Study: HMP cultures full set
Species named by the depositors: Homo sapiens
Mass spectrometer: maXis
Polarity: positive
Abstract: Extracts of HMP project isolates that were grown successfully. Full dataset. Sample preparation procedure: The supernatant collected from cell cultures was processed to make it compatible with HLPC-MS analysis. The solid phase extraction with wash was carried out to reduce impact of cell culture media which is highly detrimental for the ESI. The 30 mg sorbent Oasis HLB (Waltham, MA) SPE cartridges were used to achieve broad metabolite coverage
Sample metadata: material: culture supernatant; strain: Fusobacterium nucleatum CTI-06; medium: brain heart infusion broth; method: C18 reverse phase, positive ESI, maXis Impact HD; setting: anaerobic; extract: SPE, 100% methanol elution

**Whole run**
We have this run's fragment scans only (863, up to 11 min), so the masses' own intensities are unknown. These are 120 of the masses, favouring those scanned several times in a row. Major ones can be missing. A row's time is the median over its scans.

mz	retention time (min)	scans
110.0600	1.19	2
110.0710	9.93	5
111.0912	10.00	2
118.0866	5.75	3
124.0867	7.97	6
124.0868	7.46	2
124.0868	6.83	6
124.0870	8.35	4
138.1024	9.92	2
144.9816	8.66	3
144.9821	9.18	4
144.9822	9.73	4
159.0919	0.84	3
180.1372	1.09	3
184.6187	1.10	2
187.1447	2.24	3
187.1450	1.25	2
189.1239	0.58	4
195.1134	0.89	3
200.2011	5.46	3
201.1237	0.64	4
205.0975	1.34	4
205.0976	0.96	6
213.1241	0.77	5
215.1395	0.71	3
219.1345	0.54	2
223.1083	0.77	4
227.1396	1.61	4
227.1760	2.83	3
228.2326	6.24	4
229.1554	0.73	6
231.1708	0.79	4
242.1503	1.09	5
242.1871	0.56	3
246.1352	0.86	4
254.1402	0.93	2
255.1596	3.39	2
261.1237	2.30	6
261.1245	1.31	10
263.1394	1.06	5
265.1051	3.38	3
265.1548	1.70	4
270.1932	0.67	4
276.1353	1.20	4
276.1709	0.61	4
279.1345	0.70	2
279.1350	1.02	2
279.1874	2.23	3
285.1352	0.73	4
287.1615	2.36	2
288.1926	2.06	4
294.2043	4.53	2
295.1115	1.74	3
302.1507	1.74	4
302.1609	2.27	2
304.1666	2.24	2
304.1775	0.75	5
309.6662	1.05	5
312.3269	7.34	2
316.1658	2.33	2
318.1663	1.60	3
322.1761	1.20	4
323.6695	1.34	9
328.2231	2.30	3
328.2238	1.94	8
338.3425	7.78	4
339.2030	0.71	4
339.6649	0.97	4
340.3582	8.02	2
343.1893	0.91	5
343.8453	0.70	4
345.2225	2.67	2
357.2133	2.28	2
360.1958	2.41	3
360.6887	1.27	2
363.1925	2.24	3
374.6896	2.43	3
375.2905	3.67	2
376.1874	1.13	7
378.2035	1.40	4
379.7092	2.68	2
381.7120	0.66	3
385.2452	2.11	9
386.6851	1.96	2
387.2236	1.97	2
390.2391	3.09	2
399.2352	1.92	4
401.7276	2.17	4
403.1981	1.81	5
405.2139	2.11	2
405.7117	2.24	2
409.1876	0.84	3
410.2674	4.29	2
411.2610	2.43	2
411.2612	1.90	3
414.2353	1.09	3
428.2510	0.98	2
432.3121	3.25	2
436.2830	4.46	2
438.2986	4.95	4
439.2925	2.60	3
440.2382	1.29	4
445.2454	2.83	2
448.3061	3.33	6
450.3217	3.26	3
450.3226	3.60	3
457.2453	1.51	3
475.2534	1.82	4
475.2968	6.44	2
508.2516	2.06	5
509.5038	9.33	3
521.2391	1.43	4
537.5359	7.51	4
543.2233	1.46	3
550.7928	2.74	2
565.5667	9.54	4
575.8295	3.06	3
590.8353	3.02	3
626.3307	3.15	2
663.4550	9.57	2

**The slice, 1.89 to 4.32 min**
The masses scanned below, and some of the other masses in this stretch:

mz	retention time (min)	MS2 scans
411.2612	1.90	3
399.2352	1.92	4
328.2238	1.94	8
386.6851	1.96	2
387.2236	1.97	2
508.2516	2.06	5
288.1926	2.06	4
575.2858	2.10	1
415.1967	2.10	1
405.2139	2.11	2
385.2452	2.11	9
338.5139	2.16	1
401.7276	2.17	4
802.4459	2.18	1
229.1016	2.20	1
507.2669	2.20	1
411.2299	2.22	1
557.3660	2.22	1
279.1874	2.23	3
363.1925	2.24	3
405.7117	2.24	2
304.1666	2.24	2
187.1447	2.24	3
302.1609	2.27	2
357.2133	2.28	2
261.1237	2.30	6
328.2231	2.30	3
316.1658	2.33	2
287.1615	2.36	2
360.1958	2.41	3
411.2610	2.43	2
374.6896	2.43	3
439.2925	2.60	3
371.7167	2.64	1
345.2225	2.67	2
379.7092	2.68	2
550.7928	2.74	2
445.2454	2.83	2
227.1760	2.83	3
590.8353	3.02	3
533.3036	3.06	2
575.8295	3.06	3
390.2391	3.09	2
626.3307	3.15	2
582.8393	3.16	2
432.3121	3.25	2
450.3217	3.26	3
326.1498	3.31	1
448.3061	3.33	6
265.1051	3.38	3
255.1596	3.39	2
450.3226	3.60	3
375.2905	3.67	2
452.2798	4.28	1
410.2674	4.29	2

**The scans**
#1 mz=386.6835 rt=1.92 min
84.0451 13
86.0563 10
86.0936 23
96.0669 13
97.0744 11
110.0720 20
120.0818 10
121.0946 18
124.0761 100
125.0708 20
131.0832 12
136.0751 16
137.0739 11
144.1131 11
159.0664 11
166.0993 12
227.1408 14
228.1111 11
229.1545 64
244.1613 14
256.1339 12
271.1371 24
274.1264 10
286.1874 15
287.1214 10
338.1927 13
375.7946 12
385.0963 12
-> Low-mass fragments fit 124.0761 C7H10NO+, 84.0451 C4H6NO+. No confident formula. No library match.

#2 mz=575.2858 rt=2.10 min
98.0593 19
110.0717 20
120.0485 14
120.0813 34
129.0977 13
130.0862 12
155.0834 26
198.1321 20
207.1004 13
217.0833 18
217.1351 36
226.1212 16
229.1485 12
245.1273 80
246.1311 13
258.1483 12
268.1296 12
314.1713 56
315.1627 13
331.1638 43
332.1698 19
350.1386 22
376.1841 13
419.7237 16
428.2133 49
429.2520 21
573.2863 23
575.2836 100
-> Tentatively NC(=O)CCC(NC(=O)C1CCCN1C(=O)C1CCCN1C(=O)C(N)Cc1ccccc1)C(=O)NC(CO)C(=O)O or a related isomer (C27H38N6O8, [M+H]+). (p = 0.69). Likely class: Polypeptides. A better scan would help confirm this.
Peak assignments:
- 98.0593 C5H8NO+
- 110.0717 C5H8N3+
- 130.0862 C6H12NO2+
- 207.1004 C12H15O3+
- 217.0833 C9H9N6O+
- 226.1212 C15H16NO+
- 245.1273 C14H17N2O2+
- 258.1483 C16H20NO2+
- 314.1713 C14H24N3O5+
- 331.1638 C18H23N2O4+
- 350.1386 C21H20NO4+
- 428.2133 C18H30N5O7+
- 575.2836 C27H39N6O8+ (precursor)

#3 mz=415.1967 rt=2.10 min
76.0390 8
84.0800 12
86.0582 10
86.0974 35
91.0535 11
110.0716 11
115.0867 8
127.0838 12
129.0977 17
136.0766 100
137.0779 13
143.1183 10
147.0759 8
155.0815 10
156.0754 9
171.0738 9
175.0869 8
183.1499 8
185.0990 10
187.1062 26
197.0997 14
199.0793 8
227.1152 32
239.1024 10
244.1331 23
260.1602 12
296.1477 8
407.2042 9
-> C21H27N4O5+; most likely C21H26N4O5 as [M+H]+. No structure assigned. A better scan would help confirm this. (p = 0.72).
Peak assignments:
- 76.0390 C2H6NO2+
- 84.0800 C5H10N+
- 86.0974 C5H12N+
- 91.0535 C7H7+
- 110.0716 C5H8N3+
- 115.0867 C5H11N2O+
- 143.1183 C7H15N2O+
- 147.0759 C5H11N2O3+
- 155.0815 C7H11N2O2+
- 156.0754 C6H10N3O2+
- 175.0869 C10H11N2O+
- 183.1499 C10H19N2O+
- 187.1062 C8H15N2O3+
- 227.1152 C11H17NO4+•
- 239.1024 C11H15N2O4+
- 244.1331 C15H18NO2+
- 260.1602 C11H22N3O4+
- 296.1477 C15H22NO5+

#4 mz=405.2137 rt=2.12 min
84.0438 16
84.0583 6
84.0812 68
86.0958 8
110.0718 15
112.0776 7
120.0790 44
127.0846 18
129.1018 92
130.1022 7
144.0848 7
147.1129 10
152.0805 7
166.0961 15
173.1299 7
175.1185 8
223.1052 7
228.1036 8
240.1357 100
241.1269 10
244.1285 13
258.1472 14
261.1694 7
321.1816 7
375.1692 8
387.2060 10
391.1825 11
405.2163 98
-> Low-mass fragments fit 86.0958 C5H12N+, 84.0812 C5H10N+, 84.0438 C4H6NO+. Often a marker: 84.0812 (lysine or pipecolate immonium), 84.0438 (glutamate or glutamine fragment); isomers are possible. No confident formula. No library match.

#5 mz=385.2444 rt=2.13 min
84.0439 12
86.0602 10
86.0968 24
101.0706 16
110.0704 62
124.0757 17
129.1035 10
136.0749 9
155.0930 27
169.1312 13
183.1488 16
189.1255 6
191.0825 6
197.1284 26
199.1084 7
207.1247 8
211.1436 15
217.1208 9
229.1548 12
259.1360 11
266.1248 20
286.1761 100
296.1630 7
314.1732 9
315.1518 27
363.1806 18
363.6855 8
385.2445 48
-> Ion formula probably C18H33N4O5+. A better scan would help confirm this. (p = 0.81).
Peak assignments:
- 84.0439 C4H6NO+
- 86.0602 C4H8NO+
- 86.0968 C5H12N+
- 101.0706 C4H9N2O+
- 110.0704 C5H8N3+
- 124.0757 C7H10NO+
- 136.0749 C8H10NO+
- 155.0930 C6H11N4O+
- 183.1488 C10H19N2O+
- 197.1284 C10H17N2O2+
- 199.1084 C9H15N2O3+
- 211.1436 C11H19N2O2+
- 229.1548 C11H21N2O3+
- 266.1248 C13H18N2O4+•
- 286.1761 C13H24N3O4+ loss of C5H9NO
- 385.2445 C18H33N4O5+ (precursor)

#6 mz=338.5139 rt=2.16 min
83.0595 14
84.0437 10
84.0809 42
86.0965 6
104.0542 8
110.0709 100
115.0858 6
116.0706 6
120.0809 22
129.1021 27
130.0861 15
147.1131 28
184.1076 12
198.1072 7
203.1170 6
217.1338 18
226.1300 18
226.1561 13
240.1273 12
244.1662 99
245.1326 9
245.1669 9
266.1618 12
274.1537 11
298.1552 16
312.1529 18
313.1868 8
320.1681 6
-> Low-mass fragments fit 116.0706 C5H10NO2+, 115.0858 C5H11N2O+, 86.0965 C5H12N+, 84.0809 C5H10N+, 84.0437 C4H6NO+. Often a marker: 84.0809 (lysine or pipecolate immonium); isomers are possible. No confident formula. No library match.

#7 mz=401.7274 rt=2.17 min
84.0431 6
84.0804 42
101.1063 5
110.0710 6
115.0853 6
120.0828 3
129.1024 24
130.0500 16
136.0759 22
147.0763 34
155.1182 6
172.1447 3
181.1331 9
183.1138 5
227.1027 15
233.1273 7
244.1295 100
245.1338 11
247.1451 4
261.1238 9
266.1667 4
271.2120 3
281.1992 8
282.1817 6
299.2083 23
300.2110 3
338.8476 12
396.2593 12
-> Low-mass fragments fit 155.1182 C8H15N2O+, 136.0759 C8H10NO+, 130.0500 C5H8NO3+, 115.0853 C5H11N2O+, 101.1063 C5H13N2+, 84.0804 C5H10N+. Often a marker: 136.0759 (tyrosine immonium), 84.0804 (lysine or pipecolate immonium); isomers are possible. No confident formula. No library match.

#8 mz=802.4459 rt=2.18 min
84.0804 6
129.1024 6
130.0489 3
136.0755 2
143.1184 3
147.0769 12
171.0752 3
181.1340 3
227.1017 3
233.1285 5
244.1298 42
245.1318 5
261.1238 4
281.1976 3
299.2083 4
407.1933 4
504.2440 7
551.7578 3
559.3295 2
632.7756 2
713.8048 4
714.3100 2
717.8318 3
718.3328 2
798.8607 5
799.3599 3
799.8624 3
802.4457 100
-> Tentatively CC(NC(=O)C(N)CCCCN)C(=O)NC(C(=O)N1CCCC1C(=O)NC(Cc1ccc(O)cc1)C(=O)N1CCCC1C(=O)NC(CCC(N)=O)C(=O)O)C(C)C or a related isomer (C38H59N9O10, [M+H]+). (p = 0.53).
Peak assignments:
- 84.0804 C5H10N+
- 129.1024 C6H13N2O+
- 130.0489 C5H8NO3+
- 136.0755 C8H10NO+
- 143.1184 C7H15N2O+
- 147.0769 C5H11N2O3+
- 171.0752 C7H11N2O3+
- 181.1340 C10H17N2O+
- 233.1285 C13H17N2O2+
- 281.1976 C14H25N4O2+
- 802.4457 C38H60N9O10+ (precursor)

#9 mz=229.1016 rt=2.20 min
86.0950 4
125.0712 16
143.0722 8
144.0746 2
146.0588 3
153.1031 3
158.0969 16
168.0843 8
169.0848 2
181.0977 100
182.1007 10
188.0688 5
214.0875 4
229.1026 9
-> Tentatively cyclo(methionylpropyl), CSCCC1NC(=O)C2CCCN2C1=O or a related isomer (C10H16N2O2S, [M+H]+). (p = 0.63).
Peak assignments:
- 125.0712 C6H9N2O+
- 168.0843 C9H14NS+ loss of CH3NO2
- 181.0977 C9H13N2O2+ loss of CH4S

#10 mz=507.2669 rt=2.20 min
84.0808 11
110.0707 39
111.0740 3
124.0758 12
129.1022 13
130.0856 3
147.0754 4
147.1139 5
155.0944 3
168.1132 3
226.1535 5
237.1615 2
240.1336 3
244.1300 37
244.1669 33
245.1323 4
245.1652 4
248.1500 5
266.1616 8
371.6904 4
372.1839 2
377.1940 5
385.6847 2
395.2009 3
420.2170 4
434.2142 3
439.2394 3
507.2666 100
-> Low-mass fragments fit 147.0754 C5H11N2O3+, 84.0808 C5H10N+. Often a marker: 84.0808 (lysine or pipecolate immonium); isomers are possible. Tentative formulas, best first: C24H40N2NaO8+, score 0.10. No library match.

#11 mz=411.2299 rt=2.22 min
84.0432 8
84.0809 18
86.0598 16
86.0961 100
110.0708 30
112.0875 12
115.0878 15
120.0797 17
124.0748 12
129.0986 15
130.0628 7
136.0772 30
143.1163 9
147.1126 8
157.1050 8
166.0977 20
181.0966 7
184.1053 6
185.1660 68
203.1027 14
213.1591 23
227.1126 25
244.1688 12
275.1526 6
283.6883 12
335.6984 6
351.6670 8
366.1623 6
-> Low-mass fragments fit 86.0961 C5H12N+, 86.0598 C4H8NO+, 84.0809 C5H10N+. Often a marker: 86.0961 (leucine or isoleucine immonium), 84.0809 (lysine or pipecolate immonium); isomers are possible. No confident formula. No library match.

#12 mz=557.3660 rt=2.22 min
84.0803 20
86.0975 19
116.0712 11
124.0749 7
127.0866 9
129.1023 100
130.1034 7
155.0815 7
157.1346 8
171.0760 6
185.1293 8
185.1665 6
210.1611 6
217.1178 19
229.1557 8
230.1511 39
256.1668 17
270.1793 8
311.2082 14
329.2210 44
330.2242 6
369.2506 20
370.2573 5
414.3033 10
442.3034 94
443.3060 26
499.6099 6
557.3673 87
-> Tentatively CCC(C)C(NC(=O)C(NC(=O)C(CCCCN)NC(=O)C(N)C(C)O)C(C)C)C(=O)N1CCCC1C(=O)O or a related isomer (C26H48N6O7, [M+H]+). (p = 0.51).
Ranked candidates for C26H48N6O7 [M+H]+:
- CCC(C)C(NC(=O)C(NC(=O)C(CCCCN)NC(=O)C(N)C(C)O)C(C)C)C(=O)N1CCCC1C(=O)O, p=16%
- other, p=84%
Peak assignments:
- 84.0803 C5H10N+
- 116.0712 C5H10NO2+
- 124.0749 C7H10NO+
- 127.0866 C6H11N2O+
- 129.1023 C6H13N2O+
- 155.0815 C7H11N2O2+
- 171.0760 C7H11N2O3+
- 185.1293 C9H17N2O2+
- 229.1557 C11H21N2O3+
- 270.1793 C13H24N3O3+
- 370.2573 C20H36NO5+
- 414.3033 C20H40N5O4+
- 557.3673 C26H49N6O7+ (precursor)

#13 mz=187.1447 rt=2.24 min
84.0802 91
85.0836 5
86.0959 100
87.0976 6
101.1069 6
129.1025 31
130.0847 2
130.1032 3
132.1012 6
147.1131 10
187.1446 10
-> C9H19N2O2+; most likely C9H18N2O2 as [M+H]+. No structure assigned. (p = 0.82). Likely class: Carboxylic acids and derivatives.
Peak assignments:
- 84.0802 C5H10N+
- 86.0959 C5H12N+
- 101.1069 C5H13N2+ loss of C4H6O2
- 129.1025 C6H13N2O+ loss of C3H6O
- 132.1012 C6H14NO2+ loss of C3H5N
- 147.1131 C6H15N2O2+ loss of C3H4
- 187.1446 C9H19N2O2+ (precursor)

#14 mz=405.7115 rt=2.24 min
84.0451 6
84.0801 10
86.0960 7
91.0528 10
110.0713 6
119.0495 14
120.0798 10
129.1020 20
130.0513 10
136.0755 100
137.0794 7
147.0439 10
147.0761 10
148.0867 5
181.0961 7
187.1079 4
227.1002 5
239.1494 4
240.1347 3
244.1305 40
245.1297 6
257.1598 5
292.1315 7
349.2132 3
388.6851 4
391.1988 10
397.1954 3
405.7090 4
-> Low-mass fragments fit 86.0960 C5H12N+, 84.0801 C5H10N+, 84.0451 C4H6NO+. No confident formula. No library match.

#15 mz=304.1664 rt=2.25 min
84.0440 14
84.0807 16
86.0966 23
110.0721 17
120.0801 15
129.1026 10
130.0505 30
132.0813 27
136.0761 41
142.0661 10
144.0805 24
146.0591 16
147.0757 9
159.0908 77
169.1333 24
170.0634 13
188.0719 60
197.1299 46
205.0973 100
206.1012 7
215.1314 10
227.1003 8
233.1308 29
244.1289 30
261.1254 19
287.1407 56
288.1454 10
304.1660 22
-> [M+H]+ of C16H21N3O3; probably Val-trp, CC(C)C(N)C(=O)NC(Cc1c[nH]c2ccccc12)C(=O)O or a near isomer. (p = 0.75). Likely class: Carboxylic acids and derivatives.
Ranked candidates for C16H21N3O3 [M+H]+:
- Val-trp, CC(C)C(N)C(=O)NC(Cc1c[nH]c2ccccc12)C(=O)O, p=21%
- 2-(2-aminopentanoylamino)-3-(1H-indol-3-yl)propanoic acid, CCCC(N)C(=O)NC(Cc1c[nH]c2ccccc12)C(=O)O, p=18%
- tryptophylvaline, CC(C)C(NC(=O)C(N)Cc1c[nH]c2ccccc12)C(=O)O, p=4%
- other, p=57%
Peak assignments:
- 84.0440 C4H6NO+
- 84.0807 C5H10N+
- 86.0966 C5H12N+
- 129.1026 C6H13N2O+
- 130.0505 C5H8NO3+
- 132.0813 C9H10N+
- 136.0761 C8H10NO+
- 144.0805 C10H10N+
- 146.0591 C9H8NO+
- 147.0757 C5H11N2O3+
- 159.0908 C10H11N2+
- 169.1333 C9H17N2O+
- 205.0973 C11H13N2O2+ loss of C5H9NO
- 215.1314 C14H17NO+•
- 304.1660 C16H22N3O3+ (precursor)

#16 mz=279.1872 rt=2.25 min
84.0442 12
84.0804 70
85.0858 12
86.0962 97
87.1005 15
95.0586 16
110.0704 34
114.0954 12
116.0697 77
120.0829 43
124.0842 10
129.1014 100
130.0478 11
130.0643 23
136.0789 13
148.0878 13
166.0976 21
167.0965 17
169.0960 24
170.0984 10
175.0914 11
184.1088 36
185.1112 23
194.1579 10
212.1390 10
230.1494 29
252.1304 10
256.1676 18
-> Ion formula probably C19H23N2+. A better scan would help confirm this. Much of the strong signal is not assigned to this ion.

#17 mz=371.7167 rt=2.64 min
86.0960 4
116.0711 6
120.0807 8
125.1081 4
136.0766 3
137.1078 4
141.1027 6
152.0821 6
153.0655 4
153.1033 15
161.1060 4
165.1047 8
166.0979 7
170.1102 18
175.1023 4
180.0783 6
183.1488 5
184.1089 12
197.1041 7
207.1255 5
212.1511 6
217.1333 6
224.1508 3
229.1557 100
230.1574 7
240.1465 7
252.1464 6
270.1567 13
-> Low-mass fragments fit 141.1027 C7H13N2O+, 116.0711 C5H10NO2+. No confident formula. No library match.

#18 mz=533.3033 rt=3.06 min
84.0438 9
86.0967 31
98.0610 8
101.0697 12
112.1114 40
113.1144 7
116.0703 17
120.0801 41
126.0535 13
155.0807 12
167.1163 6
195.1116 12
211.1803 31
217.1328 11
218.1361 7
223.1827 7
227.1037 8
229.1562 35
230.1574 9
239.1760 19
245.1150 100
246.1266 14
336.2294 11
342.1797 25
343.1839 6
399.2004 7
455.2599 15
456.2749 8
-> Low-mass fragments fit 116.0703 C5H10NO2+, 112.1114 C7H14N+, 101.0697 C4H9N2O+, 86.0967 C5H12N+, 84.0438 C4H6NO+. Often a marker: 86.0967 (leucine or isoleucine immonium); isomers are possible. Tentative formulas, best first: C29H45N2O5S+, score 0.21. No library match.

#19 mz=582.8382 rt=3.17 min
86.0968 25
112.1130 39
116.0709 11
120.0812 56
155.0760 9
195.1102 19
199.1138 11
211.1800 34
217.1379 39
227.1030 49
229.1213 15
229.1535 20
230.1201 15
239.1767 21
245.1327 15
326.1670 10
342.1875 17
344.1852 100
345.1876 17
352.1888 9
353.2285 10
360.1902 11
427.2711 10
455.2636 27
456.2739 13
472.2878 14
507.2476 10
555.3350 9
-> Low-mass fragments fit 116.0709 C5H10NO2+, 86.0968 C5H12N+. Often a marker: 86.0968 (leucine or isoleucine immonium); isomers are possible. No confident formula. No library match.

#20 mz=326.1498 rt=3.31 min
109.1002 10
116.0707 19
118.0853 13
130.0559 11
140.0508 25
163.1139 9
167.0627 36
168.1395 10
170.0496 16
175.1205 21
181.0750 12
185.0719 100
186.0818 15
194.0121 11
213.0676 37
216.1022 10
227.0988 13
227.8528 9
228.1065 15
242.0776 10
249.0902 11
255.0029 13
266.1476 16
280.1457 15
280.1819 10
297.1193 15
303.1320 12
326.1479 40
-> Composition C18H20N3O3+; not identified further. A better scan would help confirm this.

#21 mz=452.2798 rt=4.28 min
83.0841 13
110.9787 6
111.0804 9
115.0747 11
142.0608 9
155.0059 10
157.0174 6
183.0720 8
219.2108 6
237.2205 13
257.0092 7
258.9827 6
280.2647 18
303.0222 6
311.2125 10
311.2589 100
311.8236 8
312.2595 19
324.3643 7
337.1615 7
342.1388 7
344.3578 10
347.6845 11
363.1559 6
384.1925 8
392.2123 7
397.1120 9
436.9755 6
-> Probably LPE 16:1, C21H42NO7P, as [M+H]+. A better scan would help confirm this. (p = 0.86).
Peak assignments:
- 83.0841 C6H11+
- 111.0804 C7H11O+
- 115.0747 C6H11O2+
- 219.2108 C16H27+
- 237.2205 C16H29O+
- 280.2647 C18H34NO+
- 311.2589 C19H35O3+

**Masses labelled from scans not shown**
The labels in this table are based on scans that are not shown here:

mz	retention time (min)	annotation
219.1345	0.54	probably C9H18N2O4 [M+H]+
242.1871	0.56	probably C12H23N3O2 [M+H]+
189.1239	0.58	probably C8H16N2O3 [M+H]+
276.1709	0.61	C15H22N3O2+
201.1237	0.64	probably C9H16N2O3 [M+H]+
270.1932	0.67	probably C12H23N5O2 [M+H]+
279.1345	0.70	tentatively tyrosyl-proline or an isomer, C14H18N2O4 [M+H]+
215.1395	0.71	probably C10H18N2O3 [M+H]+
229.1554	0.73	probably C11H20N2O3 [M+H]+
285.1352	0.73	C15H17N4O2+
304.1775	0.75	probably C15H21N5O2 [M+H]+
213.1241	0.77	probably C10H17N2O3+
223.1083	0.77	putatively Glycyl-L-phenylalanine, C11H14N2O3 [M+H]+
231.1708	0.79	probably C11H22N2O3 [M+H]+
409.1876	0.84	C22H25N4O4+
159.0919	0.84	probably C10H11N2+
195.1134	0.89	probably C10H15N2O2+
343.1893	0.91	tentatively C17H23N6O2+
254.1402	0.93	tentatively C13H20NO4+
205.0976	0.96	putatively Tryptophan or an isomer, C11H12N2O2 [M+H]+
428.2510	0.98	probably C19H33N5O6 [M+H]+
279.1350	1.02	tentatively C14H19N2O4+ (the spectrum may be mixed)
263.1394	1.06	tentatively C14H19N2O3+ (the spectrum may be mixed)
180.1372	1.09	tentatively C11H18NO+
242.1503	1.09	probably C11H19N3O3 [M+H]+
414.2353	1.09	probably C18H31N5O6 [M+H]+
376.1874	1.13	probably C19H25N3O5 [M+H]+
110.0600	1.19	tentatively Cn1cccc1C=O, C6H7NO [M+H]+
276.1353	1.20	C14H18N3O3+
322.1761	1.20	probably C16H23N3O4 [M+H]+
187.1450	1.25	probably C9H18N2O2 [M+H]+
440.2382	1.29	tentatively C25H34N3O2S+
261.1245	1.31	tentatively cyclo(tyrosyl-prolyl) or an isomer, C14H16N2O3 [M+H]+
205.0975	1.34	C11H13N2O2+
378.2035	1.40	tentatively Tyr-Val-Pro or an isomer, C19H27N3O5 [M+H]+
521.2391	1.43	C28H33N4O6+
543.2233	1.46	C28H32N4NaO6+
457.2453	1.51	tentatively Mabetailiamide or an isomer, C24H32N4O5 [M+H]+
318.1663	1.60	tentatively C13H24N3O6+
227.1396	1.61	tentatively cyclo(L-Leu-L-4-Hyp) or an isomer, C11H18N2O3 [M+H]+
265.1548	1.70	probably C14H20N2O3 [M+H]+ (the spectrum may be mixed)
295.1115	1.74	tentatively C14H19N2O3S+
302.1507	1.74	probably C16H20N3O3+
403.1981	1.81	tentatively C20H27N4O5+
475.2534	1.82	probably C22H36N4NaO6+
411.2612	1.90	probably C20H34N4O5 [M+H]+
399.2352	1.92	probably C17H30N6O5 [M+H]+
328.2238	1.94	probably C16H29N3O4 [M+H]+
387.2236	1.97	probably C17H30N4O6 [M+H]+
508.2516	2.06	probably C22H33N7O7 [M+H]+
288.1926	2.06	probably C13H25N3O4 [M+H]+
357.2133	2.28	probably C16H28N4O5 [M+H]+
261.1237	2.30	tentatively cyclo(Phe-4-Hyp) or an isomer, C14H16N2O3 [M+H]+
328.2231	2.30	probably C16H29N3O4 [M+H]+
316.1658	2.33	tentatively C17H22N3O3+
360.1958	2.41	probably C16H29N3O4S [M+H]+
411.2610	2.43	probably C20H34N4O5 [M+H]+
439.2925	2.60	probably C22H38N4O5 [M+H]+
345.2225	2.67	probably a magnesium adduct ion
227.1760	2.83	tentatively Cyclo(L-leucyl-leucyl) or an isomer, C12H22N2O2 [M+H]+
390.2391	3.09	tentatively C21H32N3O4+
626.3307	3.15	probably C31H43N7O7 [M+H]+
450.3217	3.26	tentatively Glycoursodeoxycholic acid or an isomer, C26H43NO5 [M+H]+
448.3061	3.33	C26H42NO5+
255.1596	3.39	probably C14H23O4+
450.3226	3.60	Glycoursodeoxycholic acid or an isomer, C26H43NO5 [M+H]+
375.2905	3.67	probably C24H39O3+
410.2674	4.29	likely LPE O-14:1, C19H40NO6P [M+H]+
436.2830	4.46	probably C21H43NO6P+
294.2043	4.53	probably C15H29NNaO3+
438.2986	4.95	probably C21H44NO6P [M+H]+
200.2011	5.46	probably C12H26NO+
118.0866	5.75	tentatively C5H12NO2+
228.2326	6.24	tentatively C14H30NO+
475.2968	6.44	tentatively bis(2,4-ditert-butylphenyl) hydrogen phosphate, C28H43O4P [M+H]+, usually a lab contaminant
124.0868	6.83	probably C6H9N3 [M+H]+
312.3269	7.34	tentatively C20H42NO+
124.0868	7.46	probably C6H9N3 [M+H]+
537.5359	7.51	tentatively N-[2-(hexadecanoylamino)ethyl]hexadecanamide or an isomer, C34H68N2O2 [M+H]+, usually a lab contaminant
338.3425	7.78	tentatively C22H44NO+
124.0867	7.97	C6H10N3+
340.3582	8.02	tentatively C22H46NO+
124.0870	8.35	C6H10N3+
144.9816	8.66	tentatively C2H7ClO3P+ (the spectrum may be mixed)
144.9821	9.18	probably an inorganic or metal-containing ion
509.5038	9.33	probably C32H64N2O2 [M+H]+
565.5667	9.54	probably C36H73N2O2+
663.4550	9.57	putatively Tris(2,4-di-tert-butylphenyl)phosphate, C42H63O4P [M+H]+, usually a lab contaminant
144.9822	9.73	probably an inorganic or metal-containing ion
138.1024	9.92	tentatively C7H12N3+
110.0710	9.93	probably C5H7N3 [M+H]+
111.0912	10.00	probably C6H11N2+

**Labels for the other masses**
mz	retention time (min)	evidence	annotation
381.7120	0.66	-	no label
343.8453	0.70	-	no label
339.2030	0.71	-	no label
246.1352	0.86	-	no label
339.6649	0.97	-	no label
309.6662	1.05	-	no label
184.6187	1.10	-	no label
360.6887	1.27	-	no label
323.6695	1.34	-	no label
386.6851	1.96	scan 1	no label
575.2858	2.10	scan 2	tentatively NC(=O)CCC(NC(=O)C1CCCN1C(=O)C1CCCN1C(=O)C(N)Cc1ccccc1)C(=O)NC(CO)C(=O)O or an isomer, C27H38N6O8 [M+H]+
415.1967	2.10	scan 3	probably C21H26N4O5 [M+H]+
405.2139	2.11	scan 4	no label
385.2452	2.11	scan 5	tentatively C18H33N4O5+
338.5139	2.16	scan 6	no label
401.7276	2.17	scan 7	no label
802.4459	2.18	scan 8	tentatively CC(NC(=O)C(N)CCCCN)C(=O)NC(C(=O)N1CCCC1C(=O)NC(Cc1ccc(O)cc1)C(=O)N1CCCC1C(=O)NC(CCC(N)=O)C(=O)O)C(C)C or an isomer, C38H59N9O10 [M+H]+
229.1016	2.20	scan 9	tentatively cyclo(methionylpropyl) or an isomer, C10H16N2O2S [M+H]+
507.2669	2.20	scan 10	no label
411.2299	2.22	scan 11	no label
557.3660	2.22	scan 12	tentatively CCC(C)C(NC(=O)C(NC(=O)C(CCCCN)NC(=O)C(N)C(C)O)C(C)C)C(=O)N1CCCC1C(=O)O or an isomer, C26H48N6O7 [M+H]+
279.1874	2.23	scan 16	tentatively C19H23N2+ (the spectrum may be mixed)
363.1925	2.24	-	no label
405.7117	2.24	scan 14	no label
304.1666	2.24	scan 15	likely Val-trp or an isomer, C16H21N3O3 [M+H]+
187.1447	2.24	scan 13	probably C9H18N2O2 [M+H]+
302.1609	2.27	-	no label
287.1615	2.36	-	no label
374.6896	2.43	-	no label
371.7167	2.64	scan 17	no label
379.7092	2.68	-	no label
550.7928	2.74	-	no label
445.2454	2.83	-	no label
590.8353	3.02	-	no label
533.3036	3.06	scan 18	no label
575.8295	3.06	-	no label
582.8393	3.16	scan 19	no label
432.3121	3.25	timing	probably [M+H-H2O]+ of the molecule that gives 450.3217 (tentatively Glycoursodeoxycholic acid or an isomer)
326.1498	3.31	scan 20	probably C18H20N3O3+
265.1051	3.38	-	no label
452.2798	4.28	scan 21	likely LPE 16:1, C21H42NO7P [M+H]+

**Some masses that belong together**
- At 3.26 min, 2 masses probably come from one molecule, tentatively Glycoursodeoxycholic acid or an isomer (C26H43NO5): 450.3217 [M+H]+ and 432.3121 [M+H-H2O]+.